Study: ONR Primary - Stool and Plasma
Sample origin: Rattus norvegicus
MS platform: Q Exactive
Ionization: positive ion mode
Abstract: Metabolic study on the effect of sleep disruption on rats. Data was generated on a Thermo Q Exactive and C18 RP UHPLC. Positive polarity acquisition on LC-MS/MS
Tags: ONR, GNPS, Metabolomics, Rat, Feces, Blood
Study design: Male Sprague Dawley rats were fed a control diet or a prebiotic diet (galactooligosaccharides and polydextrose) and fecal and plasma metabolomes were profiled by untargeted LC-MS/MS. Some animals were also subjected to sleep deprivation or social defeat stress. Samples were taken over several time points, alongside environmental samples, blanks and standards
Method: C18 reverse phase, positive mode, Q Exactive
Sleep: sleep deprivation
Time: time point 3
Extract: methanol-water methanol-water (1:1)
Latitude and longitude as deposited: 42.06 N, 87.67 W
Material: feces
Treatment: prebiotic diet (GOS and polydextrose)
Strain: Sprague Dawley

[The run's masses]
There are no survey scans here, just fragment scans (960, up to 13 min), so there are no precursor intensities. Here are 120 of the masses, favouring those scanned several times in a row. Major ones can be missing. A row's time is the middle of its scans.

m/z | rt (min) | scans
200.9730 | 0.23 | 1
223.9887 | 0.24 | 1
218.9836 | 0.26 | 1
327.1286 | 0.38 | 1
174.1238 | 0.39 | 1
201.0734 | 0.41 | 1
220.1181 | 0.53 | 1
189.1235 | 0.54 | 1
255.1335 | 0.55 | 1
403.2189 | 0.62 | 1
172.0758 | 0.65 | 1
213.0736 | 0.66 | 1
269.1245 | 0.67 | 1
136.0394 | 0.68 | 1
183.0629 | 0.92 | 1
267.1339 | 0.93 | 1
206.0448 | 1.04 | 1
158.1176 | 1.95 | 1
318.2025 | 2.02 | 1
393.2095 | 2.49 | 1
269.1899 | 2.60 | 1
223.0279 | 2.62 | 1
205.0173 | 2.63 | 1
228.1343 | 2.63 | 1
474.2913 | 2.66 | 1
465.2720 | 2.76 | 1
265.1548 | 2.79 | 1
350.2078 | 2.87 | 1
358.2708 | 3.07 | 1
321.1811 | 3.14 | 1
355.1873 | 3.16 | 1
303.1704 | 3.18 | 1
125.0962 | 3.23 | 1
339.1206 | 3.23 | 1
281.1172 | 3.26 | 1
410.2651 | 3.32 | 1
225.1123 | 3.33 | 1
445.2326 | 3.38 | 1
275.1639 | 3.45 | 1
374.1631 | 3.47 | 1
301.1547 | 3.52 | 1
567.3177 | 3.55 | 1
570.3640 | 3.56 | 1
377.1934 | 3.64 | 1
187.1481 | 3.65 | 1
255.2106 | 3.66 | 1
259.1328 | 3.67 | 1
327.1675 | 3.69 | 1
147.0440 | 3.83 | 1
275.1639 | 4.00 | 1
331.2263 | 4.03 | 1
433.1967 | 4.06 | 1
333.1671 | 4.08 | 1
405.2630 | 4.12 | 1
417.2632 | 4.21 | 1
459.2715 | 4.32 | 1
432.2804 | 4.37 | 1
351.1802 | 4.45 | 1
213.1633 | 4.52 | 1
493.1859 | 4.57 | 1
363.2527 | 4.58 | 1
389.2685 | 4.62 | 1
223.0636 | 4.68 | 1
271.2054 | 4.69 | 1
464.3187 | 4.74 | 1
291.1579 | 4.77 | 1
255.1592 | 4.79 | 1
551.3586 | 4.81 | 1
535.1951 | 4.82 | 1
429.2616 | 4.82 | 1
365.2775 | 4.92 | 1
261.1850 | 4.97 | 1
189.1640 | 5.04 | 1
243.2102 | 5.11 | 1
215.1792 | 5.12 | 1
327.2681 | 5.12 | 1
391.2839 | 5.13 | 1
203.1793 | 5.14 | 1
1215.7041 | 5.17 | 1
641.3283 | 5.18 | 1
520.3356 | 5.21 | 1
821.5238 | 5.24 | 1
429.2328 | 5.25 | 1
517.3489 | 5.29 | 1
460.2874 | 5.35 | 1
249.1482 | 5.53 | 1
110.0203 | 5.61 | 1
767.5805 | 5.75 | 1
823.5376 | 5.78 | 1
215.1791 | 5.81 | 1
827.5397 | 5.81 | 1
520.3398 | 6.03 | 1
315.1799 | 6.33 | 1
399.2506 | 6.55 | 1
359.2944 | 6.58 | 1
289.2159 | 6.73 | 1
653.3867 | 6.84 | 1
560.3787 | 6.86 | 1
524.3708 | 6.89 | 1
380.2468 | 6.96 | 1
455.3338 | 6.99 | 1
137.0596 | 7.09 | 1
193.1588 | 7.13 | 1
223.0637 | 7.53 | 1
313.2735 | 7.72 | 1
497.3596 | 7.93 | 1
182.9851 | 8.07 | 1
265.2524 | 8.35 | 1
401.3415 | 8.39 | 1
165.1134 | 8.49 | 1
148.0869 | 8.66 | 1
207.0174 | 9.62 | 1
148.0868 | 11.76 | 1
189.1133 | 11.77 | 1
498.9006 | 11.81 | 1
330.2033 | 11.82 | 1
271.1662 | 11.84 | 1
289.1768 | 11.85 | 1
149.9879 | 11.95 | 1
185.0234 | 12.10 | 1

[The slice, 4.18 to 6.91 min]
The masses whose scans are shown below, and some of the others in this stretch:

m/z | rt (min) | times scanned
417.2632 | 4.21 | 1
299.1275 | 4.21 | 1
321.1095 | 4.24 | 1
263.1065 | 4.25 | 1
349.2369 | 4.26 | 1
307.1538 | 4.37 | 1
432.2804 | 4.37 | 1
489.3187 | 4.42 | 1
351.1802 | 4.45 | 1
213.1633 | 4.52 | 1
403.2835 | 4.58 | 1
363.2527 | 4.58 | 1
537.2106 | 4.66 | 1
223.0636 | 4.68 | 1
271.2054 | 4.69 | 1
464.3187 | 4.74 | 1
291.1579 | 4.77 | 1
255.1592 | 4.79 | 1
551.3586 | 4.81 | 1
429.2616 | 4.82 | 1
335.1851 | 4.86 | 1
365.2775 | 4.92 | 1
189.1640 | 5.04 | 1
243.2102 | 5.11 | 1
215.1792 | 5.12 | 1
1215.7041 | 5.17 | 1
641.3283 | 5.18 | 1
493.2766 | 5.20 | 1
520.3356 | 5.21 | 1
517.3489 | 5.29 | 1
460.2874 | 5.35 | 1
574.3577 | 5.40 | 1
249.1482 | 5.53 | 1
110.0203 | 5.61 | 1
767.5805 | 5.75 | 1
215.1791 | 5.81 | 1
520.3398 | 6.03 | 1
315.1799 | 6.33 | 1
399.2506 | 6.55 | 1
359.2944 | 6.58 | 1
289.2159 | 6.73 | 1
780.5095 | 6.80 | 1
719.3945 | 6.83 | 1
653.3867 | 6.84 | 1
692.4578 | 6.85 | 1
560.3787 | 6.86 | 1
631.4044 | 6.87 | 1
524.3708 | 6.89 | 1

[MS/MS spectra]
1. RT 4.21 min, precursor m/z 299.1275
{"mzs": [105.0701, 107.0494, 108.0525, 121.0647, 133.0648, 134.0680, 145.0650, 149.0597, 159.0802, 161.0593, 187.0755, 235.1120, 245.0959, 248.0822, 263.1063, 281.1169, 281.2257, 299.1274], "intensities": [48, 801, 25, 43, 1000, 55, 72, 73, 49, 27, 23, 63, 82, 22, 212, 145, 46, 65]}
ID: Peaks explained: 133.0648 C9H9O+, 107.0494 C7H7O+. Enterolactone, C18H18O4, [M+H]+, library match (level 2). SMILES c1(O)cccc(CC2COC(=O)C2Cc2cccc(O)c2)c1 No standard was run, so an isomer is possible. (Lignans, neolignans and related compounds / Furanoid lignans)

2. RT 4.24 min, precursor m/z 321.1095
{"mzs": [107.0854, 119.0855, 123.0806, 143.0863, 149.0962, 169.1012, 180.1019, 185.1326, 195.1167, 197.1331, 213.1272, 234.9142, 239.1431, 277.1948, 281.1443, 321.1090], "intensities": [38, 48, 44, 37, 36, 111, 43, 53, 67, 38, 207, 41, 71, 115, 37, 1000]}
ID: Comes out with scan 1, and together they fit one molecule, C18H18O4, as [M+H]+ there and [M+Na]+ here. The ion is then C18H18NaO4+.
Structure candidates for C18H18O4 [M+Na]+, most likely first: metochalcone, COc1ccc(C=CC(=O)c2ccc(OC)cc2OC)cc1: 35%; 5,7-dimethoxy-8-methyl-2-phenyl-2,3-dihydrochromen-4-one, COc1cc(OC)c2c(c1C)OC(c1ccccc1)CC2=O: 5%; other: 60%

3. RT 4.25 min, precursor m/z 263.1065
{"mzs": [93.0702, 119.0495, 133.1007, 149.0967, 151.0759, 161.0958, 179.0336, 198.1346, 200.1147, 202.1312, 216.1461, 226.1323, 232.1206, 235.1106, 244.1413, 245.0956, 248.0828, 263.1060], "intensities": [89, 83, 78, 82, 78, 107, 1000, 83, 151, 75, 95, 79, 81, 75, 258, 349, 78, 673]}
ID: Neutral losses: H2O to 245.0956. Ion formula C18H15O2+; adduct and structure open. A better scan would help confirm this.

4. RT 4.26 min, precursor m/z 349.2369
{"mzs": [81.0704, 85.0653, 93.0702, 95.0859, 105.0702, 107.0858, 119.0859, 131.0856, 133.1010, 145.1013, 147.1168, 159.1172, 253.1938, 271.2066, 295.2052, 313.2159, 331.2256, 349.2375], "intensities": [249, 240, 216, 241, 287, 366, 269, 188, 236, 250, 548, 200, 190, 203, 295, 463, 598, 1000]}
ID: Neutral losses: 2 H2O to 313.2159, 3 H2O to 295.2052. Likely formula C21H32O4 ([M+H]+, ion C21H33O4+). (p = 0.73).
Structure candidates for C21H32O4 [M+H]+, most likely first: Alfadolone, CC12CC(=O)C3C(CCC4CC(O)CCC43C)C1CCC2C(=O)CO: 16%; CC(=O)C1(O)CCC2C3CCC4CC(O)CCC4(C)C3C(=O)CC21C: 9%; CC(=O)C1CCC2C3CCC4CC(O)C(O)CC4(C)C3C(=O)CC12C: 7%; CC(=O)C1CCC2C3CC(=O)C4CC(O)C(O)CC4(C)C3CCC12C: 5%; CC(=O)C1(O)CCC2C3CC(=O)C4CC(O)CCC4(C)C3CCC21C: 5%; other: 58%

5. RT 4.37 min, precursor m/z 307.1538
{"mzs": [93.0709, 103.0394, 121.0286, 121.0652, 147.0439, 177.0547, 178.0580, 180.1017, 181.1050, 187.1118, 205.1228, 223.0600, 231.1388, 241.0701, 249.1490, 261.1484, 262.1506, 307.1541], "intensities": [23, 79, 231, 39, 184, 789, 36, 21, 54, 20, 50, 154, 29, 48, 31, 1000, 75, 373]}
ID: Assigned product ions: 261.1484 C16H21O3+, 177.0547 C10H9O3+. Ion formula C17H23O5+; adduct and structure open. (p = 0.99)

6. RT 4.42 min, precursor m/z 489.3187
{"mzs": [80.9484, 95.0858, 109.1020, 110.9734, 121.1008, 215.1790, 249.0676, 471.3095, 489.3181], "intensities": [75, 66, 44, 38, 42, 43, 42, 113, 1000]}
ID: Assigned ions: 471.3095 C27H44NaO5+, 109.1020 C8H13+, 95.0858 C7H11+. Likely formula C27H46O6 ([M+Na]+, ion C27H46NaO6+). (p = 0.93)

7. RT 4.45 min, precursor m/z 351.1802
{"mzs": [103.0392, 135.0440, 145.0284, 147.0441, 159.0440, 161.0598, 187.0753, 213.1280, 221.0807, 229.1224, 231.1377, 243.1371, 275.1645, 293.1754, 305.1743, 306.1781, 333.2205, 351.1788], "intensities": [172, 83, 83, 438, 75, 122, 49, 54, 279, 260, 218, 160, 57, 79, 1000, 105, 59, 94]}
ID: Assigned product ions: 305.1743 C18H25O4+, 229.1224 C15H17O2+, 221.0807 C12H13O4+, 147.0441 C9H7O2+. Ion formula C19H27O6+; adduct and structure open. (p = 0.99)

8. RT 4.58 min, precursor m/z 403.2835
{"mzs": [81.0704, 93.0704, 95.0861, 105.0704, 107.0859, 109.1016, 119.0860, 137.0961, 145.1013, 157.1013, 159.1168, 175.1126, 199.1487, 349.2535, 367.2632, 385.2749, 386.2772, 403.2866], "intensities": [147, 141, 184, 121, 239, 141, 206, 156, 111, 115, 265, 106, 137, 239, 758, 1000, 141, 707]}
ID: Assigned ions: 385.2749 C25H37O3+, 367.2632 C25H35O2+, 159.1168 C12H15+. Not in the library, but it fragments like Alfaxalone (CC(=O)C1CCC2C3CCC4CC(O)CCC4(C)C3C(=O)CC12C) offset by +70.0419 = +C4H6O. Ion C25H39O4+, neutral C25H38O4. The formula is firmer than the structure.

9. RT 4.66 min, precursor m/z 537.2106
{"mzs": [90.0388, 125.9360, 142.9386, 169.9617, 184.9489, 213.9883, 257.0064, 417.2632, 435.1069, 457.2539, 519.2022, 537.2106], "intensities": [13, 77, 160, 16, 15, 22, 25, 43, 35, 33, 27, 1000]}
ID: Neutral losses: H2O to 519.2022, SO3 to 457.2539.

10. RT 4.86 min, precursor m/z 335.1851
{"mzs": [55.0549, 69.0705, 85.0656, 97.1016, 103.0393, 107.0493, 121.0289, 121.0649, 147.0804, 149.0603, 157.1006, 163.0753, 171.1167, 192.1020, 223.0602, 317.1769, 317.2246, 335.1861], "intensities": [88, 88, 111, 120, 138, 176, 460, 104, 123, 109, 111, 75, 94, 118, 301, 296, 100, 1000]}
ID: Peaks explained: 223.0602 C11H11O5+, 147.0804 C10H11O+, 121.0289 C7H5O2+, 107.0493 C7H7O+, 103.0393 C4H7O3+, 97.1016 C7H13+. Ion formula C19H27O5+; adduct and structure open. (p = 0.92)

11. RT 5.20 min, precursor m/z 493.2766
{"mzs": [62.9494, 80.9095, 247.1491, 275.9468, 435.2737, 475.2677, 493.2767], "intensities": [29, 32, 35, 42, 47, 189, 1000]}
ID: Fragment formulas: 475.2677 C25H40NaO7+, 247.1491 C19H19+. Best ion formula, uncertain: C25H42NaO8+. (p = 0.86)

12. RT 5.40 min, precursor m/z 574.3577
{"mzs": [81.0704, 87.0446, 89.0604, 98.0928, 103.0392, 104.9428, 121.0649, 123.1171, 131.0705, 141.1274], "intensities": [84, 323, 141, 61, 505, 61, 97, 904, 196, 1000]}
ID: Candidate ion formulas, none certain: C29H52NO10+, score 0.66. If C29H52NO10+: fragment formulas: 141.1274 C9H17O+, 131.0705 C6H11O3+, 123.1171 C9H15+, 103.0392 C4H7O3+, 89.0604 C4H9O2+, 87.0446 C4H7O2+.

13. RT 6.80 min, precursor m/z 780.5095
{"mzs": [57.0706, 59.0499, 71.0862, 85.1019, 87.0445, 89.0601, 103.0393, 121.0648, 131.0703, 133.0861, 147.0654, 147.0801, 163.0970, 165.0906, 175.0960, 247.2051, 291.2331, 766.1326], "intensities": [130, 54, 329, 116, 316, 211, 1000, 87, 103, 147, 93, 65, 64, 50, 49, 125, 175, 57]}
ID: Peaks explained: 103.0393 C4H7O3+, 89.0601 C4H9O2+, 87.0445 C4H7O2+, 71.0862 C5H11+. Likely formula C39H70O14 ([M+NH4]+, ion C39H74NO14+). (p = 0.99). Likely class: Phenol ethers.
Structure candidates for C39H70O14 [M+NH4]+, most likely first: CCCCCCCCCc1ccc(OCCOCCOCCOCCOCCOCCOCCOCCOCCOCCOCCOCC(=O)O)cc1: 43%; CCC(C)CCC(CC)c1ccc(OCCOCCOCCOCCOCCOCCOCCOCCOCCOCCOCCOCC(=O)O)cc1: 6%; other: 51%

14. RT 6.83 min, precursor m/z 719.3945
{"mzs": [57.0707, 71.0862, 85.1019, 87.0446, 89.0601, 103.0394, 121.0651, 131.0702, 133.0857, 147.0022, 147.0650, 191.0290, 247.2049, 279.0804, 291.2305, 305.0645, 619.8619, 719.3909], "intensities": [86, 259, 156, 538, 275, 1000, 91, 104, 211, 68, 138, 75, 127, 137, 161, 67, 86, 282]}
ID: Fragments with one fitting formula: 133.0857 C6H13O3+, 103.0394 C4H7O3+, 89.0601 C4H9O2+, 87.0446 C4H7O2+, 71.0862 C5H11+.

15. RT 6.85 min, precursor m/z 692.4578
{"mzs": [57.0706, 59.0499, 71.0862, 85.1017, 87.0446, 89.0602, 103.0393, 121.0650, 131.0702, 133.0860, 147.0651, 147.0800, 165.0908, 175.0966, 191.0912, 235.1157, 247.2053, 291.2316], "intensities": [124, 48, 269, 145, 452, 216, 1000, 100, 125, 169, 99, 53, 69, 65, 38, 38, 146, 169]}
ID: Assigned product ions: 103.0393 C4H7O3+, 87.0446 C4H7O2+. [M+NH4]+ of C35H62O12; a weak lead is CCCCCCCCCc1ccc(OCCOCCOCCOCCOCCOCCOCCOCCOCCOCC(=O)O)cc1 or something close to it. (p = 0.53).
Structure candidates for C35H62O12 [M+NH4]+, most likely first: CCCCCCCCCc1ccc(OCCOCCOCCOCCOCCOCCOCCOCCOCCOCC(=O)O)cc1: 42%; CCC(C)CCC(CC)c1ccc(OCCOCCOCCOCCOCCOCCOCCOCCOCCOCC(=O)O)cc1: 6%; other: 52%

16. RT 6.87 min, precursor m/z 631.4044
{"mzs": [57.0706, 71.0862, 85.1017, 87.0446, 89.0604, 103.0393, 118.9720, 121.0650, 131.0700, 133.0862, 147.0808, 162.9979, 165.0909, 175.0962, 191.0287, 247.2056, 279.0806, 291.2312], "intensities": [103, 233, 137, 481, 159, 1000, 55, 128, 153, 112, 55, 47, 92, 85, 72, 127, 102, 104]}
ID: Fragment formulas: 103.0393 C4H7O3+, 89.0604 C4H9O2+, 87.0446 C4H7O2+, 71.0862 C5H11+. Likely formula C33H58O11 ([M+H]+, ion C33H59O11+). (p = 0.97).
Structure candidates for C33H58O11 [M+H]+, most likely first: CCCCCCCCCc1ccc(OCCOCCOCCOCCOCCOCCOCCOCCOCC(=O)O)cc1 (in silico): 20%; other: 80%

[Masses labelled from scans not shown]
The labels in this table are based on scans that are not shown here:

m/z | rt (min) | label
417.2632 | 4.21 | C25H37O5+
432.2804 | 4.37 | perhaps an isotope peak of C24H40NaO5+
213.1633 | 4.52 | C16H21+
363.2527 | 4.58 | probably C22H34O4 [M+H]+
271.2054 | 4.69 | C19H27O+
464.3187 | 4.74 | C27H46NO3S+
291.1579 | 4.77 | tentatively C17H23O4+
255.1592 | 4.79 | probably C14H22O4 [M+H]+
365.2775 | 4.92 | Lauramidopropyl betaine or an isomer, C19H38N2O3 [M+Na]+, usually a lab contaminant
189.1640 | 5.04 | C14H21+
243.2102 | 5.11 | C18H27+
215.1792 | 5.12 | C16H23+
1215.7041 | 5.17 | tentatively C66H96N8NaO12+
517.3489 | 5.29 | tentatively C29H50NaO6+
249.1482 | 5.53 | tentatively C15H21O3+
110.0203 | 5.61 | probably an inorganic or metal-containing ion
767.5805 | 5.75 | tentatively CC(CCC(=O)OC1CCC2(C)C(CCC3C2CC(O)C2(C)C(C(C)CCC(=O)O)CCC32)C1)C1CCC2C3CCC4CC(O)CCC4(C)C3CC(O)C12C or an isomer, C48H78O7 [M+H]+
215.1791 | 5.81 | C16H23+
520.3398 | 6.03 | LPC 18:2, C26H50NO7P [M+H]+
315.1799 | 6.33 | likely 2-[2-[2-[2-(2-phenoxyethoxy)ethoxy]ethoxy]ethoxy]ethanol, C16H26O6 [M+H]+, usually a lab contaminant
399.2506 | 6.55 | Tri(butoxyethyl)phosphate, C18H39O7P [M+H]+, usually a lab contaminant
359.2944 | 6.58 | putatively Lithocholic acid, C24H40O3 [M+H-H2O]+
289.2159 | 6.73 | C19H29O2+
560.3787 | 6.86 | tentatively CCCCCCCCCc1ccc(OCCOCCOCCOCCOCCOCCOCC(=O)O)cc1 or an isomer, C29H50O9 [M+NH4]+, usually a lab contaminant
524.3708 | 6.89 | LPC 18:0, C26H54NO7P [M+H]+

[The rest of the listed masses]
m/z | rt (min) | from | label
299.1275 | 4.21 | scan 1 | putatively Enterolactone, C18H18O4 [M+H]+
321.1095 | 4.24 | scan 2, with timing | probably [M+Na]+ of the molecule that gives 299.1275 (putatively Enterolactone)
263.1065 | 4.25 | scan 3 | probably C18H15O2+
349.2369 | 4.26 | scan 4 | probably C21H32O4 [M+H]+
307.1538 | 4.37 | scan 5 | C17H23O5+
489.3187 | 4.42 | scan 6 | probably C27H46O6 [M+Na]+
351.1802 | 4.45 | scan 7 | C19H27O6+
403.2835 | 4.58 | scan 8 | C25H39O4+
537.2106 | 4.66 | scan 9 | unknown
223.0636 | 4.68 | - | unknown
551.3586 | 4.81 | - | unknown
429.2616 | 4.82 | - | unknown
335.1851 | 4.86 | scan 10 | C19H27O5+
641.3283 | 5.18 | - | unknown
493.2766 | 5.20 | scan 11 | tentatively C25H42NaO8+
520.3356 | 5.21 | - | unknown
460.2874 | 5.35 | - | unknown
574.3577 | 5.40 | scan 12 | unknown
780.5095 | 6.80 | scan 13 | probably C39H70O14 [M+NH4]+, in a PEG-type series, so probably a contaminant
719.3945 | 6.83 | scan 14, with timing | probably [M+2Na-H]+ of the molecule that gives 692.4578 (C35H62O12), usually a lab contaminant
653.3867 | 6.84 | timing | probably [M+Na]+ of the molecule that gives 631.4044 (C33H58O11)
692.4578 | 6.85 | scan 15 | tentatively CCCCCCCCCc1ccc(OCCOCCOCCOCCOCCOCCOCCOCCOCCOCC(=O)O)cc1 or an isomer, C35H62O12 [M+NH4]+, usually a lab contaminant
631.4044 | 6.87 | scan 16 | probably C33H58O11 [M+H]+

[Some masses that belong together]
- At 4.21 min, 2 masses probably come from one molecule, putatively Enterolactone (C18H18O4): 299.1275 [M+H]+ and 321.1095 [M+Na]+.
- At 6.85 min, 2 masses probably come from one molecule, tentatively CCCCCCCCCc1ccc(OCCOCCOCCOCCOCCOCCOCCOCCOCCOCC(=O)O)cc1 or an isomer (C35H62O12), usually a lab contaminant: 692.4578 [M+NH4]+ and 719.3945 [M+2Na-H]+.
- At 6.87 min, 2 masses probably come from one molecule, C33H58O11: 631.4044 [M+H]+ and 653.3867 [M+Na]+.